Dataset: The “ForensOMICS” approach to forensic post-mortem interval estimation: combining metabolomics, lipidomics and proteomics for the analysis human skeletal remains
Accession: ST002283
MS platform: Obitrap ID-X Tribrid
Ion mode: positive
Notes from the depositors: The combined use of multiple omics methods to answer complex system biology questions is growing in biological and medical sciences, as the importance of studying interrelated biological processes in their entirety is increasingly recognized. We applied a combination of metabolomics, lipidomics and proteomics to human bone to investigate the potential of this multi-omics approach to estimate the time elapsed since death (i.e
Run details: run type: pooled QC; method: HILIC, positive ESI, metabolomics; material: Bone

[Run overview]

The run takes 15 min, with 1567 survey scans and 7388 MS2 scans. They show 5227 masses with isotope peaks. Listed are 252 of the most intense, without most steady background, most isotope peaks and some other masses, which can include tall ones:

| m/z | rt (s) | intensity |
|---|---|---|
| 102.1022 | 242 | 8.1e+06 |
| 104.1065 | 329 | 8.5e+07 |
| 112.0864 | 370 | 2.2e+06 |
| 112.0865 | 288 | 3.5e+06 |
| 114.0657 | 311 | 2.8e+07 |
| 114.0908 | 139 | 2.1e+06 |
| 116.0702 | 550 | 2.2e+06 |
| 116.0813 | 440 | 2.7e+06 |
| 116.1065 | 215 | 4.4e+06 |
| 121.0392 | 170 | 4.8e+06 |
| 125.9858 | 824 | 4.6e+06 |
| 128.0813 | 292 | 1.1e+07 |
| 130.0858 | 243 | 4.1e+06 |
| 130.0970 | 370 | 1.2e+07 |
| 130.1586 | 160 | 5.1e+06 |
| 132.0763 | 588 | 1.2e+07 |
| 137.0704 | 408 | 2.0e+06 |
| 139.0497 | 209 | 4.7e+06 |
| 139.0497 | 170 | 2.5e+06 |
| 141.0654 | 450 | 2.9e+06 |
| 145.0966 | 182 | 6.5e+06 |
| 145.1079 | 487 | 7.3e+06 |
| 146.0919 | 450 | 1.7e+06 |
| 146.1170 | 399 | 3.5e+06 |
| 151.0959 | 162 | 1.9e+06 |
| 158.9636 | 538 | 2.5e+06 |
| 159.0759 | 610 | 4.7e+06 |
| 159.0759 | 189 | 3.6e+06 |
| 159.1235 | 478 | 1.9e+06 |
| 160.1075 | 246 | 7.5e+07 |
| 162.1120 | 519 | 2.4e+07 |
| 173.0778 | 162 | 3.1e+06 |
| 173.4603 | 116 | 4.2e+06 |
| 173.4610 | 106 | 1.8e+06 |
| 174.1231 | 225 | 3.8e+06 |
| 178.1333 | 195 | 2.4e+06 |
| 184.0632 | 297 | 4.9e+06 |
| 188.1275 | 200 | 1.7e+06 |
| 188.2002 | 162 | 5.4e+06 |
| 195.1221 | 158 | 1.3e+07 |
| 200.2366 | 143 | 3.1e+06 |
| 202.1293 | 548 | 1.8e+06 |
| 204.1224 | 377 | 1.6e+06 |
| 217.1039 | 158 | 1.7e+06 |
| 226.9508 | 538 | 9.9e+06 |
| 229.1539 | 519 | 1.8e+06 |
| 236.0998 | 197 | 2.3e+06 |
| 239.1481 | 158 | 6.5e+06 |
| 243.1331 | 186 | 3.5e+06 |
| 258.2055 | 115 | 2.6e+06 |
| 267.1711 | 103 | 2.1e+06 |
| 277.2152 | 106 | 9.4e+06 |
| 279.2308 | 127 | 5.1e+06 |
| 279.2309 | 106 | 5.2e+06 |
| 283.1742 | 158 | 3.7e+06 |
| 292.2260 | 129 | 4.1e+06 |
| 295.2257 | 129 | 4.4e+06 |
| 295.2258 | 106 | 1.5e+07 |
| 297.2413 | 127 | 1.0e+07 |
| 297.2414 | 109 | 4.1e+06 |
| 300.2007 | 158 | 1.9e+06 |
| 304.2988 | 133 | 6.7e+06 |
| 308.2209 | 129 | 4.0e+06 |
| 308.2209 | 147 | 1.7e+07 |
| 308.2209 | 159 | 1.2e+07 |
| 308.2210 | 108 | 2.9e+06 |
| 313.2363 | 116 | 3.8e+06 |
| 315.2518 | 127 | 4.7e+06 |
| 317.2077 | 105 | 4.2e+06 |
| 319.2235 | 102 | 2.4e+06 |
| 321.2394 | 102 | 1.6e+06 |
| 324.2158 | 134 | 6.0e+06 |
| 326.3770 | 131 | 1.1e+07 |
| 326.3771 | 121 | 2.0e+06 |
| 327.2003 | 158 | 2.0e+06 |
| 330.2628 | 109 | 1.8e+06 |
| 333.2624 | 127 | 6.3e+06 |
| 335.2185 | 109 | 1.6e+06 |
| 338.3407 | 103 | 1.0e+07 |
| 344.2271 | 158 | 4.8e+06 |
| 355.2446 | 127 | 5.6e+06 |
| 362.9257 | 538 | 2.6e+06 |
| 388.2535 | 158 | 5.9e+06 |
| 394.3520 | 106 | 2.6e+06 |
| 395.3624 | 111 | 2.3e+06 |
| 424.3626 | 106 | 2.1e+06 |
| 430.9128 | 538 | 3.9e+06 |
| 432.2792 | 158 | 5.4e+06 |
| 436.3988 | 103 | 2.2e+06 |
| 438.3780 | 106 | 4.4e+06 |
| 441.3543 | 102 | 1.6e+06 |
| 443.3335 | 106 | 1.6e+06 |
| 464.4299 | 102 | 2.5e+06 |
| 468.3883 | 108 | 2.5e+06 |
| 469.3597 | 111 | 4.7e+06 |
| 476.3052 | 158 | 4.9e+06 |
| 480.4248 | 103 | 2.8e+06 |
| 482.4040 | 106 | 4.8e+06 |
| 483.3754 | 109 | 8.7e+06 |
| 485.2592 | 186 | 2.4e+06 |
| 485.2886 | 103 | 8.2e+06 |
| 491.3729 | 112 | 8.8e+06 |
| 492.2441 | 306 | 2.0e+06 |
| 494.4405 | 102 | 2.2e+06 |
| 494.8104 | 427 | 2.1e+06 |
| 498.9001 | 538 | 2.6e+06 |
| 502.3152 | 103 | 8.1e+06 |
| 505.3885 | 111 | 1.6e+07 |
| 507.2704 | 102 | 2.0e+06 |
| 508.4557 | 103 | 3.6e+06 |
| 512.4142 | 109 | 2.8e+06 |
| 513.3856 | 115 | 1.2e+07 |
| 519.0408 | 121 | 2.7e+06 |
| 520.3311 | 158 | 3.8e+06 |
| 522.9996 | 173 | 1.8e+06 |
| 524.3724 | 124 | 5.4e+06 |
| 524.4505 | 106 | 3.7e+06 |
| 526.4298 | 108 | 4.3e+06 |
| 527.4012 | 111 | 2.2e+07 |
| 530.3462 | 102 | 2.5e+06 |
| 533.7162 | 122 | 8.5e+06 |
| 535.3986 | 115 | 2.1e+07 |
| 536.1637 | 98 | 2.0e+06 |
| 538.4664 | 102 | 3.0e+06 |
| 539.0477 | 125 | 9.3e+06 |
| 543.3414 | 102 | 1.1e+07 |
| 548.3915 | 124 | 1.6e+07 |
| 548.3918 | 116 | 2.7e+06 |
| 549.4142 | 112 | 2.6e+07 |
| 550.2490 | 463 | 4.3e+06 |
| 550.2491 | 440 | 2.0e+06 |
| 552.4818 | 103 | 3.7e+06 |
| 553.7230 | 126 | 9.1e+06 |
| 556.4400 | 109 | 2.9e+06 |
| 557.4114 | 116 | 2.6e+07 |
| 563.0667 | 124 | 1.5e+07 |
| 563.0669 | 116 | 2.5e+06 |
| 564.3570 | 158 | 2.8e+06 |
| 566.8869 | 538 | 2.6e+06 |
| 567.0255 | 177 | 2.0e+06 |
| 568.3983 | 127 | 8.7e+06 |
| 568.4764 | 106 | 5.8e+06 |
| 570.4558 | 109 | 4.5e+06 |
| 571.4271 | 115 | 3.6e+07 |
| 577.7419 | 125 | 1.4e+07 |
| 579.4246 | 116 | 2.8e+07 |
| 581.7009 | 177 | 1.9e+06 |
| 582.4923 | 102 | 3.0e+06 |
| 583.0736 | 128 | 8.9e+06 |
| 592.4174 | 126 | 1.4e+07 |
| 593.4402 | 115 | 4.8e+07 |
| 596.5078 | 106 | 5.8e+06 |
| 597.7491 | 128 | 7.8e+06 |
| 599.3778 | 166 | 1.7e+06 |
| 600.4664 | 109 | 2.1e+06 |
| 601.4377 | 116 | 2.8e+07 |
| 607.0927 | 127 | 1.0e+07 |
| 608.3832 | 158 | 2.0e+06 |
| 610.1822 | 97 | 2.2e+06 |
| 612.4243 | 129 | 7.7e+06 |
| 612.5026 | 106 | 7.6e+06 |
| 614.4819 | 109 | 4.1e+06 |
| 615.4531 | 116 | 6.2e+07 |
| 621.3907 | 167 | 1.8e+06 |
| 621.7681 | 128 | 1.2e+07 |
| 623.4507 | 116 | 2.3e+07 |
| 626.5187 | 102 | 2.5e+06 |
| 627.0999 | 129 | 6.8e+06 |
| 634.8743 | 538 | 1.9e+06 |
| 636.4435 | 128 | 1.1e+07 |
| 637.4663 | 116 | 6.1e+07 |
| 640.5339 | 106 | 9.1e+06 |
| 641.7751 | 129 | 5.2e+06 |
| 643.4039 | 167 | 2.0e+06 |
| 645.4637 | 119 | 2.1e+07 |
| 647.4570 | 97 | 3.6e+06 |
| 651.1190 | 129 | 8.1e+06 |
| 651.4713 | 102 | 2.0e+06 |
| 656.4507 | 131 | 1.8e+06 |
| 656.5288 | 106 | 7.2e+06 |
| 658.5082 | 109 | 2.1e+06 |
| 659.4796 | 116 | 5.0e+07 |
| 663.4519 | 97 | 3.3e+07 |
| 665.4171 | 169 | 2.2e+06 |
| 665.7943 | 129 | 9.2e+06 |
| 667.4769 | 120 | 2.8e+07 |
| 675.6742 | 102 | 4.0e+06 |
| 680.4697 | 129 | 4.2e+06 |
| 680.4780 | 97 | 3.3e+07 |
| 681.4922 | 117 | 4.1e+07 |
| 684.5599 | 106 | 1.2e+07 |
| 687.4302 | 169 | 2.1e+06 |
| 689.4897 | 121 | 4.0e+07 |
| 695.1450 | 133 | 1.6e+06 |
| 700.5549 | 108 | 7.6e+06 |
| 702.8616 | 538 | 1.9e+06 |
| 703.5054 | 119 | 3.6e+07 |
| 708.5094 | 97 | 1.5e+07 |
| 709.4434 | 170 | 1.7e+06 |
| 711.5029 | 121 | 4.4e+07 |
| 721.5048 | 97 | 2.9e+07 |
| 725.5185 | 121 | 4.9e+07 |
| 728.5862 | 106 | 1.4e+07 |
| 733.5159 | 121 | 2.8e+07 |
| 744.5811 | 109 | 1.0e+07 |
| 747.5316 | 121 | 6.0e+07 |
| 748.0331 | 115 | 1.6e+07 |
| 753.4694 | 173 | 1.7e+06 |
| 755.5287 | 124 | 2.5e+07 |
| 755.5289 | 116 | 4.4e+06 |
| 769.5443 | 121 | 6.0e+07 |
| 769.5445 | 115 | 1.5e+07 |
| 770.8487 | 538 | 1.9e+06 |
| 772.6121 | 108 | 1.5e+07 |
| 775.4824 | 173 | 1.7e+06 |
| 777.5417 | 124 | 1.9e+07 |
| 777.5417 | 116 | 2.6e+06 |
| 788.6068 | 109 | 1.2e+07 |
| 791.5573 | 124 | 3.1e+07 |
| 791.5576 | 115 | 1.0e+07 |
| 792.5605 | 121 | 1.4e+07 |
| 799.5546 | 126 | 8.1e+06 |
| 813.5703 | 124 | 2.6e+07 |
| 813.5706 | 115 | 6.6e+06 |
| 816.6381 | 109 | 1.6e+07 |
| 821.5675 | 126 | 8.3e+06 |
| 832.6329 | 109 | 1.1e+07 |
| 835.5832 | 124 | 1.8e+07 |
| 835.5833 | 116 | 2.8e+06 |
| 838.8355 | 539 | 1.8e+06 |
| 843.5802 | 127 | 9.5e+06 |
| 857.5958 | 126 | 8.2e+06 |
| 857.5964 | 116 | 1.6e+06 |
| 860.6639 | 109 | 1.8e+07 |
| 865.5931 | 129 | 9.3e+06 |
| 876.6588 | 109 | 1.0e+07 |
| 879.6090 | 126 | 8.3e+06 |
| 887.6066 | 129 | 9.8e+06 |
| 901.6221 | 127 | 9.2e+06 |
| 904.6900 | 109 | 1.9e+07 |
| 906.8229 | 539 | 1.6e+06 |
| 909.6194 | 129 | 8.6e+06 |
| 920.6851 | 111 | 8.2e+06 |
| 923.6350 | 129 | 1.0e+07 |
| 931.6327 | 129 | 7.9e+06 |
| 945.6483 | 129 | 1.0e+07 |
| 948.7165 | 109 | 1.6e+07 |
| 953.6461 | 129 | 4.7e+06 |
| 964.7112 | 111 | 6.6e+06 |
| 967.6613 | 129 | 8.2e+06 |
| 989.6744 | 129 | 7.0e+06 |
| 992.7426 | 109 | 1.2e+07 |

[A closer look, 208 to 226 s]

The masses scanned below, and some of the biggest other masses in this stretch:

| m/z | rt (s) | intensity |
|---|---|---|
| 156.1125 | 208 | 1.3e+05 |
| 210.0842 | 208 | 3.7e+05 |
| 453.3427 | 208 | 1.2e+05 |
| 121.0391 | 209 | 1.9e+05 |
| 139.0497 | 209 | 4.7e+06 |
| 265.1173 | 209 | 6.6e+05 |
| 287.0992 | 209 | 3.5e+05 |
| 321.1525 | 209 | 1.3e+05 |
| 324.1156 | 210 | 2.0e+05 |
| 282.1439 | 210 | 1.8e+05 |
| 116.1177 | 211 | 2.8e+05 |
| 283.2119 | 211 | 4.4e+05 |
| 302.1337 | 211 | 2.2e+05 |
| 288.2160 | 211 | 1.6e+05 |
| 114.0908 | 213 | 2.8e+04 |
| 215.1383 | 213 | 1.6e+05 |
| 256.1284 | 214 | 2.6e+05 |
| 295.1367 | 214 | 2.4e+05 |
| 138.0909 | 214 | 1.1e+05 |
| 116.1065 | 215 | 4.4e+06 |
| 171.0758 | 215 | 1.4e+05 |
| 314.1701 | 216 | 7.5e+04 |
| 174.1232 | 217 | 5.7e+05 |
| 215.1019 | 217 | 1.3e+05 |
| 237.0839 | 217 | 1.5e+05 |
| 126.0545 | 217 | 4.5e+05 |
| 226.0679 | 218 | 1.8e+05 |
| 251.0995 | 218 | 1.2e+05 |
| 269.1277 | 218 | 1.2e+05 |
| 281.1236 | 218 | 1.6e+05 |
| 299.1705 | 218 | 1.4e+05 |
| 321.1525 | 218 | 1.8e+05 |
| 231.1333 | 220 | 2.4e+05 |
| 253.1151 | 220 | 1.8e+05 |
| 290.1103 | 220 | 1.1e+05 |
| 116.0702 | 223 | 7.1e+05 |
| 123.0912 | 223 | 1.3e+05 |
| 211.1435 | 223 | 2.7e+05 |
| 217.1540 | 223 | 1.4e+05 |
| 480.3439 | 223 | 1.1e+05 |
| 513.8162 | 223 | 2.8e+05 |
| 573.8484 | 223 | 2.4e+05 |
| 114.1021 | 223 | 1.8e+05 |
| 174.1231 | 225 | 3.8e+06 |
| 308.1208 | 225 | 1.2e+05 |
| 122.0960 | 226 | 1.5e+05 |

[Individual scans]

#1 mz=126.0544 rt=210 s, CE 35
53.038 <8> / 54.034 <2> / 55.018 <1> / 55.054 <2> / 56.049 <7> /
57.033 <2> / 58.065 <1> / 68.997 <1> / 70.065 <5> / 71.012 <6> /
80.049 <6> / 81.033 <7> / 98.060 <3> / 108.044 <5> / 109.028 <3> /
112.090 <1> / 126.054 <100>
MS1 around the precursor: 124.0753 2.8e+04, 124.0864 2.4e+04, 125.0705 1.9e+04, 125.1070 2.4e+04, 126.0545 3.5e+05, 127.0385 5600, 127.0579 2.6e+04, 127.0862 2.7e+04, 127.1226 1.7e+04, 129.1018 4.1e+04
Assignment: Composition C6H8NO2+; not identified further. Confidence 1.00.
Fragment ions: 53.038: C4H5+ (C2H3NO2 lost); 54.034: C3H4N+ (C3H4O2 lost); 55.018: C3H3O+ (C3H5NO lost); 55.054: C4H7+ (C2HNO2 lost); 56.049: C3H6N+ (C3H2O2 lost); 57.033: C3H5O+ (C3H3NO lost); 68.997: C3HO2+ (C3H7N lost); 70.065: C4H8N+ (C2O2 lost); 71.012: C3H3O2+ (C3H5N lost); 80.049: C5H6N+ (CH2O2 lost); 81.033: C5H5O+ (CH3NO lost); 98.060: C5H8NO+ (CO lost); 108.044: C6H6NO+ (H2O lost); 109.028: C6H5O2+ (NH3 lost); 126.054: C6H8NO2+ precursor

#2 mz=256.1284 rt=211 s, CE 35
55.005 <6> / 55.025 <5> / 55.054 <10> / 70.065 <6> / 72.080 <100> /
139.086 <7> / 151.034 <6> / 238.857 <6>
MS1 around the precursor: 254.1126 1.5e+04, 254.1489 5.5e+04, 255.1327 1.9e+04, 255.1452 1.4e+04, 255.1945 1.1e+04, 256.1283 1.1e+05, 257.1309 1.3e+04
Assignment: Composition C11H18N3O4+; not identified further. Confidence 0.99. Likely class: Carboxylic acids and derivatives.
Fragment ions: 55.054: C4H7+; 70.065: C4H8N+; 72.080: C4H10N+; 139.086: C7H11N2O+

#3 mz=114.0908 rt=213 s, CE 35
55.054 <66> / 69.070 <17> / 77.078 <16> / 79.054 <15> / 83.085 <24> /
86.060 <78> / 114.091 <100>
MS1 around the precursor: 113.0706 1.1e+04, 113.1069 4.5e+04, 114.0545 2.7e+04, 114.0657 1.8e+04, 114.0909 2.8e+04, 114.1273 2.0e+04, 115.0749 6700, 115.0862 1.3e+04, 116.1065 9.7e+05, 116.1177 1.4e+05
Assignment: Likely formula C6H11NO ([M+H]+, ion C6H12NO+). Confidence 0.96.
Fragment ions: 55.054: C4H7+ (C2H5NO lost); 69.070: C5H9+ (CH3NO lost); 79.054: C6H7+ (H2O + NH3 lost); 86.060: C4H8NO+ (C2H4 lost); 114.091: C6H12NO+ precursor
Ranked candidates for C6H11NO [M+H]+: Cyclohexanone oxime, ON=C1CCCCC1, p=0.15; something else, p=0.85

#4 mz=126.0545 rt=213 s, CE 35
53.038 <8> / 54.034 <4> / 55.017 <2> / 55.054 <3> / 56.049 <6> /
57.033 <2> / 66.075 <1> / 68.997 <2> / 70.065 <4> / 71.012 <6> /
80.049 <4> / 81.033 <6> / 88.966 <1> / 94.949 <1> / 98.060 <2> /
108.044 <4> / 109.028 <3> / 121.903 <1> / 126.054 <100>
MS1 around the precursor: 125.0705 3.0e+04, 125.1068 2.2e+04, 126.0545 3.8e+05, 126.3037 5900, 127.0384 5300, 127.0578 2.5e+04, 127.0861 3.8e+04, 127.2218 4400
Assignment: Composition C6H8NO2+; not identified further. Confidence 1.00.
Fragment ions: 53.038: C4H5+ (C2H3NO2 lost); 54.034: C3H4N+ (C3H4O2 lost); 55.017: C3H3O+ (C3H5NO lost); 55.054: C4H7+ (C2HNO2 lost); 56.049: C3H6N+ (C3H2O2 lost); 57.033: C3H5O+ (C3H3NO lost); 68.997: C3HO2+ (C3H7N lost); 70.065: C4H8N+ (C2O2 lost); 71.012: C3H3O2+ (C3H5N lost); 80.049: C5H6N+ (CH2O2 lost); 81.033: C5H5O+ (CH3NO lost); 98.060: C5H8NO+ (CO lost); 108.044: C6H6NO+ (H2O lost); 109.028: C6H5O2+ (NH3 lost); 126.054: C6H8NO2+ precursor

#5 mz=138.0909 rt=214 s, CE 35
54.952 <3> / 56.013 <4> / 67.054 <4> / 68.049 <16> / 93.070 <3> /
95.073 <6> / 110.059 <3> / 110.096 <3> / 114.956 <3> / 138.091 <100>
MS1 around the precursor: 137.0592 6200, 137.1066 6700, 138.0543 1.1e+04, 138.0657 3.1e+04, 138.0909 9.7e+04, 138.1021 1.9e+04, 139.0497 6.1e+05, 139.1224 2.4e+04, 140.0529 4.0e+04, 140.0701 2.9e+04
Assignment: Composition C8H12NO+; not identified further. Confidence 0.95.
Fragment ions: 56.013: C2H2NO+ (C6H10 lost); 67.054: C5H7+ (C3H5NO lost); 68.049: C4H6N+ (C4H6O lost); 93.070: C7H9+ (CH3NO lost); 110.059: C6H8NO+ (C2H4 lost); 110.096: C7H12N+ (CO lost); 138.091: C8H12NO+ precursor

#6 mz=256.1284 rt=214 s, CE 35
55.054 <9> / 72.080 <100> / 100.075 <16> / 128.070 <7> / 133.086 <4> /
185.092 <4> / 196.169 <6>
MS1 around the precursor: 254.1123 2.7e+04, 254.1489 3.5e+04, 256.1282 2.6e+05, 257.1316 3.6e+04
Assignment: Composition C11H18N3O4+; not identified further. Confidence 0.99. Likely class: Carboxylic acids and derivatives.
Fragment ions: 55.054: C4H7+; 72.080: C4H10N+; 100.075: C5H10NO+; 128.070: C6H10NO2+; 185.092: C8H13N2O3+ (C3H5NO lost)

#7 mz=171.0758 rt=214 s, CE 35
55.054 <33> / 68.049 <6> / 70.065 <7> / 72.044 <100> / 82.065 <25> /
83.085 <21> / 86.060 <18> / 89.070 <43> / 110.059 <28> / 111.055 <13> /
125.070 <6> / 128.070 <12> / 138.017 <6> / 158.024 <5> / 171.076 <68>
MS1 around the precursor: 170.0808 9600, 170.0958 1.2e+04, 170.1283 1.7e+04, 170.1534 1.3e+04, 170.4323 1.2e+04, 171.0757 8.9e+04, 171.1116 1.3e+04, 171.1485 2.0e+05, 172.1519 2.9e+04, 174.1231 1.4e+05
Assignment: Composition C7H11N2O3+; not identified further. Confidence 0.99.
Fragment ions: 55.054: C4H7+; 68.049: C4H6N+; 70.065: C4H8N+; 72.044: C3H6NO+ (C4H5NO2 lost); 82.065: C5H8N+ (C2H3NO3 lost); 83.085: C6H11+ (CN2O3 lost); 86.060: C4H8NO+ (C3H3NO2 lost); 89.070: C3H9N2O+ (C4H2O2 lost); 110.059: C6H8NO+ (CH3NO2 lost); 111.055: C5H7N2O+ (C2H4O2 lost); 125.070: C6H9N2O+ (CH2O2 lost); 128.070: C6H10NO2+ (HNCO lost); 171.076: C7H11N2O3+ precursor

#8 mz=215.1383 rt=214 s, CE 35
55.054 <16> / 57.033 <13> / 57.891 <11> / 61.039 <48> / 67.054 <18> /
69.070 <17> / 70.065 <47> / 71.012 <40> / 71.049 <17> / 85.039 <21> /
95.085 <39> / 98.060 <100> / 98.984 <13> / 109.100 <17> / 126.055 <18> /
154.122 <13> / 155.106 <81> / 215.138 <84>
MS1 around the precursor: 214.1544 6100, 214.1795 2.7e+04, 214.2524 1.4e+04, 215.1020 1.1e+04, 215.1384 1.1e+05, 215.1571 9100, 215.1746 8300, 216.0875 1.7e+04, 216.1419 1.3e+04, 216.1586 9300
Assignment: Likely formula C10H18N2O3 ([M+H]+, ion C10H19N2O3+). Confidence 0.97.
Fragment ions: 55.054: C4H7+; 57.033: C3H5O+; 67.054: C5H7+; 69.070: C5H9+; 70.065: C4H8N+; 71.012: C3H3O2+; 71.049: C4H7O+; 85.039: C3H5N2O+; 95.085: C7H11+; 98.060: C5H8NO+; 109.100: C8H13+; 126.055: C6H8NO2+ (C4H11NO lost); 154.122: C9H16NO+ (CH3NO2 lost); 155.106: C9H15O2+ (CH4N2O lost); 215.138: C10H19N2O3+ precursor
Ranked candidates for C10H18N2O3 [M+H]+: Dethiobiotin, CC1NC(=O)NC1CCCCCC(=O)O, p=0.36; COC(=O)CC1NC(=O)NC1CC(C)C, p=0.05; CCCCCCC(=O)CC(=O)NC(N)=O (in silico), p=0.04; something else, p=0.55

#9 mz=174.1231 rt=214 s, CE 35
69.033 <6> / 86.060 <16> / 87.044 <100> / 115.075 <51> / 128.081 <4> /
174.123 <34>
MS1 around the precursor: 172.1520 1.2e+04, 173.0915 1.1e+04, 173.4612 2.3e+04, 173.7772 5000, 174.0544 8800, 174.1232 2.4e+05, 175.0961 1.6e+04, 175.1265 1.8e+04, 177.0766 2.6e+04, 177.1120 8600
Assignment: Likely formula C7H15N3O2 ([M+H]+, ion C7H16N3O2+). Confidence 0.98. Likely class: Carboxylic acids and derivatives.
Fragment ions: 69.033: C4H5O+; 86.060: C4H8NO+ (C3H8N2O lost); 87.044: C4H7O2+ (C3H9N3 lost); 115.075: C6H11O2+ (CH5N3 lost); 128.081: C5H10N3O+ (C2H6O lost); 174.123: C7H16N3O2+ precursor
Ranked candidates for C7H15N3O2 [M+H]+: ethyl 4-(diaminomethylideneamino)butanoate, CCOC(=O)CCCNC(=N)N (in silico), p=0.17; something else, p=0.83

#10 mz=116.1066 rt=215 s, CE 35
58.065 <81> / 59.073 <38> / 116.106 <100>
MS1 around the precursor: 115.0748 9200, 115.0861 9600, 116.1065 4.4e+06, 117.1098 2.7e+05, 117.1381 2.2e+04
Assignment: Composition C6H14NO+; not identified further. Confidence 1.00.
Fragment ions: 58.065: C3H8N+ (C3H6O lost); 116.106: C6H14NO+ precursor

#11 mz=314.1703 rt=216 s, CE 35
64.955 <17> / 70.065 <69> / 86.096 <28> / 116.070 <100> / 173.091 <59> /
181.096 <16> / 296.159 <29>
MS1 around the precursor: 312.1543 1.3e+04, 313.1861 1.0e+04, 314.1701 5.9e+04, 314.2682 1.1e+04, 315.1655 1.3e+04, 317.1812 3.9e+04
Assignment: Likely formula C14H23N3O5 ([M+H]+, ion C14H24N3O5+). Confidence 0.99. Likely class: Polypeptides.
Fragment ions: 70.065: C4H8N+; 86.096: C5H12N+; 116.070: C5H10NO2+; 173.091: C7H13N2O3+; 181.096: C9H13N2O2+; 296.159: C14H22N3O4+ (H2O lost)
Ranked candidates for C14H23N3O5 [M+H]+: CC(C)CC(NC=O)C(=O)NCC(=O)N1CCCC1C(=O)O (in silico), p=0.09; CCC(C)C(NC=O)C(=O)NCC(=O)N1CCCC1C(=O)O (in silico), p=0.05; something else, p=0.86

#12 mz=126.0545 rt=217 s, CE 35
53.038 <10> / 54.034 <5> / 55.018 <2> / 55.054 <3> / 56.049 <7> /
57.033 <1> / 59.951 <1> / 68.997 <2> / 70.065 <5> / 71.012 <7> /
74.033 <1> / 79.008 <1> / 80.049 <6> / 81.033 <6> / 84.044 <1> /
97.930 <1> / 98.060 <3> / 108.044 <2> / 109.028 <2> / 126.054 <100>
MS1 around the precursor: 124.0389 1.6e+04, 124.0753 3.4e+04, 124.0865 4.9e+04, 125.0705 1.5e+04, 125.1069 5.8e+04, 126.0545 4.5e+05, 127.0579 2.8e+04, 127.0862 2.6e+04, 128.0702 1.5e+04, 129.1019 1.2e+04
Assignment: Composition C6H8NO2+; not identified further. Confidence 1.00.
Fragment ions: 53.038: C4H5+ (C2H3NO2 lost); 54.034: C3H4N+ (C3H4O2 lost); 55.018: C3H3O+ (C3H5NO lost); 55.054: C4H7+ (C2HNO2 lost); 56.049: C3H6N+ (C3H2O2 lost); 57.033: C3H5O+ (C3H3NO lost); 68.997: C3HO2+ (C3H7N lost); 70.065: C4H8N+ (C2O2 lost); 71.012: C3H3O2+ (C3H5N lost); 80.049: C5H6N+ (CH2O2 lost); 81.033: C5H5O+ (CH3NO lost); 84.044: C4H6NO+ (C2H2O lost); 98.060: C5H8NO+ (CO lost); 108.044: C6H6NO+ (H2O lost); 109.028: C6H5O2+ (NH3 lost); 126.054: C6H8NO2+ precursor

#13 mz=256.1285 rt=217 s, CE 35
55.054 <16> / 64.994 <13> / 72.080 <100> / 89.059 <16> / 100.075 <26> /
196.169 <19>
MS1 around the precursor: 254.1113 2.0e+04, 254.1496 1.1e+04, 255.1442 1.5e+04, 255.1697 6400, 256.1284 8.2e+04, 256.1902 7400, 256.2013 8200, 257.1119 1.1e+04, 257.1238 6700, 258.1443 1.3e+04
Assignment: Composition C11H18N3O4+; not identified further. Confidence 0.99. Likely class: Carboxylic acids and derivatives.
Fragment ions: 55.054: C4H7+; 72.080: C4H10N+; 89.059: C4H9O2+; 100.075: C5H10NO+

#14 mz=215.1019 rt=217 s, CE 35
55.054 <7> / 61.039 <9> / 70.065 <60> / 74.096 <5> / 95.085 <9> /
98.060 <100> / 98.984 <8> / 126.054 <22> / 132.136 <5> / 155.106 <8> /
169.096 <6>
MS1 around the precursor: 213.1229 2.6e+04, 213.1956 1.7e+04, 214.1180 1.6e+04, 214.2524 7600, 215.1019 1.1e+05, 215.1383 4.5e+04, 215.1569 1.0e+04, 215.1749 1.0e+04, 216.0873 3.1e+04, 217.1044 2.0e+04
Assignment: Likely formula C9H14N2O4 ([M+H]+, ion C9H15N2O4+). Confidence 0.96. Likely class: Carboxylic acids and derivatives.
Fragment ions: 55.054: C4H7+; 70.065: C4H8N+; 74.096: C4H12N+; 95.085: C7H11+; 98.060: C5H8NO+; 126.054: C6H8NO2+ (C3H7NO2 lost); 169.096: C8H13N2O2+ (CH2O2 lost)
Ranked candidates for C9H14N2O4 [M+H]+: CC(NC(=O)C1CCCN1C=O)C(=O)O (in silico), p=0.19; something else, p=0.81

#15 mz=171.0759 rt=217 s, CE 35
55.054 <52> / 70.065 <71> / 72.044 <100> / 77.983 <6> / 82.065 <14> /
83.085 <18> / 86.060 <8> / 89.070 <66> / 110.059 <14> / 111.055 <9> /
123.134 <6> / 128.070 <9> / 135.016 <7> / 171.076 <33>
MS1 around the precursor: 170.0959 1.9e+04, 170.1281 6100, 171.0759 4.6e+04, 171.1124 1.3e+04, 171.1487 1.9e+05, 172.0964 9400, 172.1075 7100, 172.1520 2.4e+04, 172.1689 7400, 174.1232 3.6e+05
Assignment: Composition C7H11N2O3+; not identified further. Confidence 0.99.
Fragment ions: 55.054: C4H7+; 70.065: C4H8N+; 72.044: C3H6NO+ (C4H5NO2 lost); 82.065: C5H8N+ (C2H3NO3 lost); 83.085: C6H11+ (CN2O3 lost); 86.060: C4H8NO+ (C3H3NO2 lost); 89.070: C3H9N2O+ (C4H2O2 lost); 110.059: C6H8NO+ (CH3NO2 lost); 111.055: C5H7N2O+ (C2H4O2 lost); 128.070: C6H10NO2+ (HNCO lost); 171.076: C7H11N2O3+ precursor

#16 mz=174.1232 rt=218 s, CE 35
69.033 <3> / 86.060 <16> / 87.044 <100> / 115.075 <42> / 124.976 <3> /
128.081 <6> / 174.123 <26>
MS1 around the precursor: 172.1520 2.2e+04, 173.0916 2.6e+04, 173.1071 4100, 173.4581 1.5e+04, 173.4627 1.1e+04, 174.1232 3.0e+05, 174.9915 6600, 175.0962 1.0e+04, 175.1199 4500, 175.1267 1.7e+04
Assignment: Likely formula C7H15N3O2 ([M+H]+, ion C7H16N3O2+). Confidence 0.98. Likely class: Carboxylic acids and derivatives.
Fragment ions: 86.060: C4H8NO+ (C3H8N2O lost); 87.044: C4H7O2+ (C3H9N3 lost); 115.075: C6H11O2+ (CH5N3 lost); 128.081: C5H10N3O+ (C2H6O lost); 174.123: C7H16N3O2+ precursor
Ranked candidates for C7H15N3O2 [M+H]+: ethyl 4-(diaminomethylideneamino)butanoate, CCOC(=O)CCCNC(=N)N (in silico), p=0.17; something else, p=0.83

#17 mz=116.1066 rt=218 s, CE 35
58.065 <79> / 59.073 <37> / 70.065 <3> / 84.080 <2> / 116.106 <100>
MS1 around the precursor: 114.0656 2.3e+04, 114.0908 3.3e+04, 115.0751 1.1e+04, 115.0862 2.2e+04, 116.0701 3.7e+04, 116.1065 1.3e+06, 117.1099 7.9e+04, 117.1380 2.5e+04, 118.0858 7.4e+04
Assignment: Composition C6H14NO+; not identified further. Confidence 1.00.
Fragment ions: 58.065: C3H8N+ (C3H6O lost); 116.106: C6H14NO+ precursor

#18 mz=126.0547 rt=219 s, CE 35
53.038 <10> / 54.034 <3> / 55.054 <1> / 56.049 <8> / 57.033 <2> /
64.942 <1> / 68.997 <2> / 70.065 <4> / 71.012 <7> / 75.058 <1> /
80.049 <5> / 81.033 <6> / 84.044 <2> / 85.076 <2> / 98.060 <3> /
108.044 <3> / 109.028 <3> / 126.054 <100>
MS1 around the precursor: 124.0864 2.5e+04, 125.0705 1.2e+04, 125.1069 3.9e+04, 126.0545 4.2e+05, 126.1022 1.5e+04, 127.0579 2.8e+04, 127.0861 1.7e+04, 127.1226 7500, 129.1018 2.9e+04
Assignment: Composition C6H8NO2+; not identified further. May be an in-source fragment. Confidence 1.00.
Fragment ions: 53.038: C4H5+ (C2H3NO2 lost); 54.034: C3H4N+ (C3H4O2 lost); 55.054: C4H7+ (C2HNO2 lost); 56.049: C3H6N+ (C3H2O2 lost); 57.033: C3H5O+ (C3H3NO lost); 68.997: C3HO2+ (C3H7N lost); 70.065: C4H8N+ (C2O2 lost); 71.012: C3H3O2+ (C3H5N lost); 80.049: C5H6N+ (CH2O2 lost); 81.033: C5H5O+ (CH3NO lost); 84.044: C4H6NO+ (C2H2O lost); 98.060: C5H8NO+ (CO lost); 108.044: C6H6NO+ (H2O lost); 109.028: C6H5O2+ (NH3 lost); 126.054: C6H8NO2+ precursor

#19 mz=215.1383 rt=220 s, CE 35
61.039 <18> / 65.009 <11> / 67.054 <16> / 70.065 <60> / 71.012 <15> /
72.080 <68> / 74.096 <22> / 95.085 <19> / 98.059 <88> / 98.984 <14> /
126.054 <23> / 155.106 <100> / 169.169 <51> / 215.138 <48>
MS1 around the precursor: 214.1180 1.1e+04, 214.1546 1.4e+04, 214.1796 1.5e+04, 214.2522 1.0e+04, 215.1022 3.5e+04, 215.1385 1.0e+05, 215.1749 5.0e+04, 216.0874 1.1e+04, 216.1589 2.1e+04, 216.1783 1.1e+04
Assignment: Likely formula C10H18N2O3 ([M+H]+, ion C10H19N2O3+). Confidence 0.98.
Fragment ions: 67.054: C5H7+; 70.065: C4H8N+; 71.012: C3H3O2+; 72.080: C4H10N+; 74.096: C4H12N+; 95.085: C7H11+; 98.059: C5H8NO+; 126.054: C6H8NO2+ (C4H11NO lost); 155.106: C9H15O2+ (CH4N2O lost); 215.138: C10H19N2O3+ precursor
Ranked candidates for C10H18N2O3 [M+H]+: Dethiobiotin, CC1NC(=O)NC1CCCCCC(=O)O, p=0.23; something else, p=0.77

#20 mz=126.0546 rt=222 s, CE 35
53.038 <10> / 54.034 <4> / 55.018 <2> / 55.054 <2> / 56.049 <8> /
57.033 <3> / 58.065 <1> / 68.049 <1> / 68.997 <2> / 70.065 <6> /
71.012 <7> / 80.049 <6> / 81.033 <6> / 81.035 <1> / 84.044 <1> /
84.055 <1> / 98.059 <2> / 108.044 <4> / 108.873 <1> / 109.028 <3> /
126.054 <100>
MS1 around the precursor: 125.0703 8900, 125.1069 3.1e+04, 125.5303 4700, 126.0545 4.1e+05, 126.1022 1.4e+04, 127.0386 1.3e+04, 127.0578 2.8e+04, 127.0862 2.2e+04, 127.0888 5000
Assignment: Composition C6H8NO2+; not identified further. Confidence 1.00.
Fragment ions: 53.038: C4H5+ (C2H3NO2 lost); 54.034: C3H4N+ (C3H4O2 lost); 55.018: C3H3O+ (C3H5NO lost); 55.054: C4H7+ (C2HNO2 lost); 56.049: C3H6N+ (C3H2O2 lost); 57.033: C3H5O+ (C3H3NO lost); 68.049: C4H6N+ (C2H2O2 lost); 68.997: C3HO2+ (C3H7N lost); 70.065: C4H8N+ (C2O2 lost); 71.012: C3H3O2+ (C3H5N lost); 80.049: C5H6N+ (CH2O2 lost); 81.033: C5H5O+ (CH3NO lost); 84.044: C4H6NO+ (C2H2O lost); 98.059: C5H8NO+ (CO lost); 108.044: C6H6NO+ (H2O lost); 109.028: C6H5O2+ (NH3 lost); 126.054: C6H8NO2+ precursor

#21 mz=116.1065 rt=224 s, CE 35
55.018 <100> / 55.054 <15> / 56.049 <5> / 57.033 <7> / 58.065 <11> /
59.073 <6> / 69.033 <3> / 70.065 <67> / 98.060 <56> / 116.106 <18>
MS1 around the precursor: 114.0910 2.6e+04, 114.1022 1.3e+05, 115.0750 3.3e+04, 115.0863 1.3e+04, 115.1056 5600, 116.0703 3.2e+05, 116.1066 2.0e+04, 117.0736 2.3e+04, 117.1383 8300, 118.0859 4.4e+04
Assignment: Composition C6H14NO+; not identified further. Confidence 1.00.
Fragment ions: 55.018: C3H3O+; 55.054: C4H7+ (C2H7NO lost); 56.049: C3H6N+ (C3H8O lost); 57.033: C3H5O+ (C3H9N lost); 58.065: C3H8N+ (C3H6O lost); 70.065: C4H8N+ (C2H6O lost); 116.106: C6H14NO+ precursor

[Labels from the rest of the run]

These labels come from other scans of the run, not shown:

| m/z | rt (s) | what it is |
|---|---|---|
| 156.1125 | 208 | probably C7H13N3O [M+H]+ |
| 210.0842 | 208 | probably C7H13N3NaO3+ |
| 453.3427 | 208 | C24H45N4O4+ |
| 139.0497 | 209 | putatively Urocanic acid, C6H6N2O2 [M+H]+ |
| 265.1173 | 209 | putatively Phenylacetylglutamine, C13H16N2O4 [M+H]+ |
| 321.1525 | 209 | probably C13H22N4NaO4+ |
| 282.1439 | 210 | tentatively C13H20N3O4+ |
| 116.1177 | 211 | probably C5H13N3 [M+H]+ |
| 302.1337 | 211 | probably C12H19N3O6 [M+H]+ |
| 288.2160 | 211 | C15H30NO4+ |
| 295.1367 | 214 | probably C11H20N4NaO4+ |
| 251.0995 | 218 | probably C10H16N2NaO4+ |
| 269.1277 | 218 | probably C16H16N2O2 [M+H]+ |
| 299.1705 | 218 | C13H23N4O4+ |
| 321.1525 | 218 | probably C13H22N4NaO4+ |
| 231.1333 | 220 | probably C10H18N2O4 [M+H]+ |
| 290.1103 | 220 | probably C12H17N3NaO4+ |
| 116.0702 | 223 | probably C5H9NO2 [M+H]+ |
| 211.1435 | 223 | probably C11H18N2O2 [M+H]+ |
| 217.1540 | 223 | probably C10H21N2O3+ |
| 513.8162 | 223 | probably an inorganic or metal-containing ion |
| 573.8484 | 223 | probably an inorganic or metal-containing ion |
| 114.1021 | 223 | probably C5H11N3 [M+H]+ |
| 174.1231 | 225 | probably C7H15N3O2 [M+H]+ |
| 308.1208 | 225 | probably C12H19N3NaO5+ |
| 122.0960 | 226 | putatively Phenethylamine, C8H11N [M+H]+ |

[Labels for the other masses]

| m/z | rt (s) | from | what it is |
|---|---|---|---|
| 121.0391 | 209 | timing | probably [M+H-H2O]+ of the molecule that gives 139.0497 (putatively Urocanic acid) |
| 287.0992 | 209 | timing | probably [M+Na]+ of the molecule that gives 265.1173 (putatively Phenylacetylglutamine) |
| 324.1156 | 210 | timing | probably [M+Na]+ of the molecule that gives 302.1337 (C12H19N3O6) |
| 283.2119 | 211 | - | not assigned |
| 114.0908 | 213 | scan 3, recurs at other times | probably C6H11NO [M+H]+ (perhaps background, or a peak's tail) |
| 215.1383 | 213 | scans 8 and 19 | probably C10H18N2O3 [M+H]+ |
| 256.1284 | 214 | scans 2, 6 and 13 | C11H18N3O4+ |
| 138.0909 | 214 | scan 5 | C8H12NO+ |
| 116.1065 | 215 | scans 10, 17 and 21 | C6H14NO+ |
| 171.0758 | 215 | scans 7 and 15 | C7H11N2O3+ |
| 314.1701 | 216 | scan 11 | probably C14H23N3O5 [M+H]+ |
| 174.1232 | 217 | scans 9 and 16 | probably C7H15N3O2 [M+H]+ |
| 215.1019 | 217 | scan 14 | probably C9H14N2O4 [M+H]+ |
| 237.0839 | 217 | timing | probably [M+Na]+ of the molecule that gives 215.1019 (C9H14N2O4) |
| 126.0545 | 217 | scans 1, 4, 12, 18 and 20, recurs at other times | C6H8NO2+ (perhaps background, or a peak's tail) |
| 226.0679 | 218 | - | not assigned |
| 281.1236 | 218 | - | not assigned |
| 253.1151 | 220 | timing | probably [M+Na]+ of the molecule that gives 231.1333 (C10H18N2O4) |
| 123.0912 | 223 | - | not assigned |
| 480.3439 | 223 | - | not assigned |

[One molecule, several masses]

- At 209 s, 2 masses probably come from one molecule, putatively Urocanic acid (C6H6N2O2): 139.0497 [M+H]+ and 121.0391 [M+H-H2O]+.
- At 209 s, 2 masses probably come from one molecule, putatively Phenylacetylglutamine (C13H16N2O4): 265.1173 [M+H]+ and 287.0992 [M+Na]+.
- At 211 s, 2 masses probably come from one molecule, C12H19N3O6: 302.1337 [M+H]+ and 324.1156 [M+Na]+.
- At 217 s, 2 masses probably come from one molecule, C9H14N2O4: 215.1019 [M+H]+ and 237.0839 [M+Na]+.
- At 220 s, 2 masses probably come from one molecule, C10H18N2O4: 231.1333 [M+H]+ and 253.1151 [M+Na]+.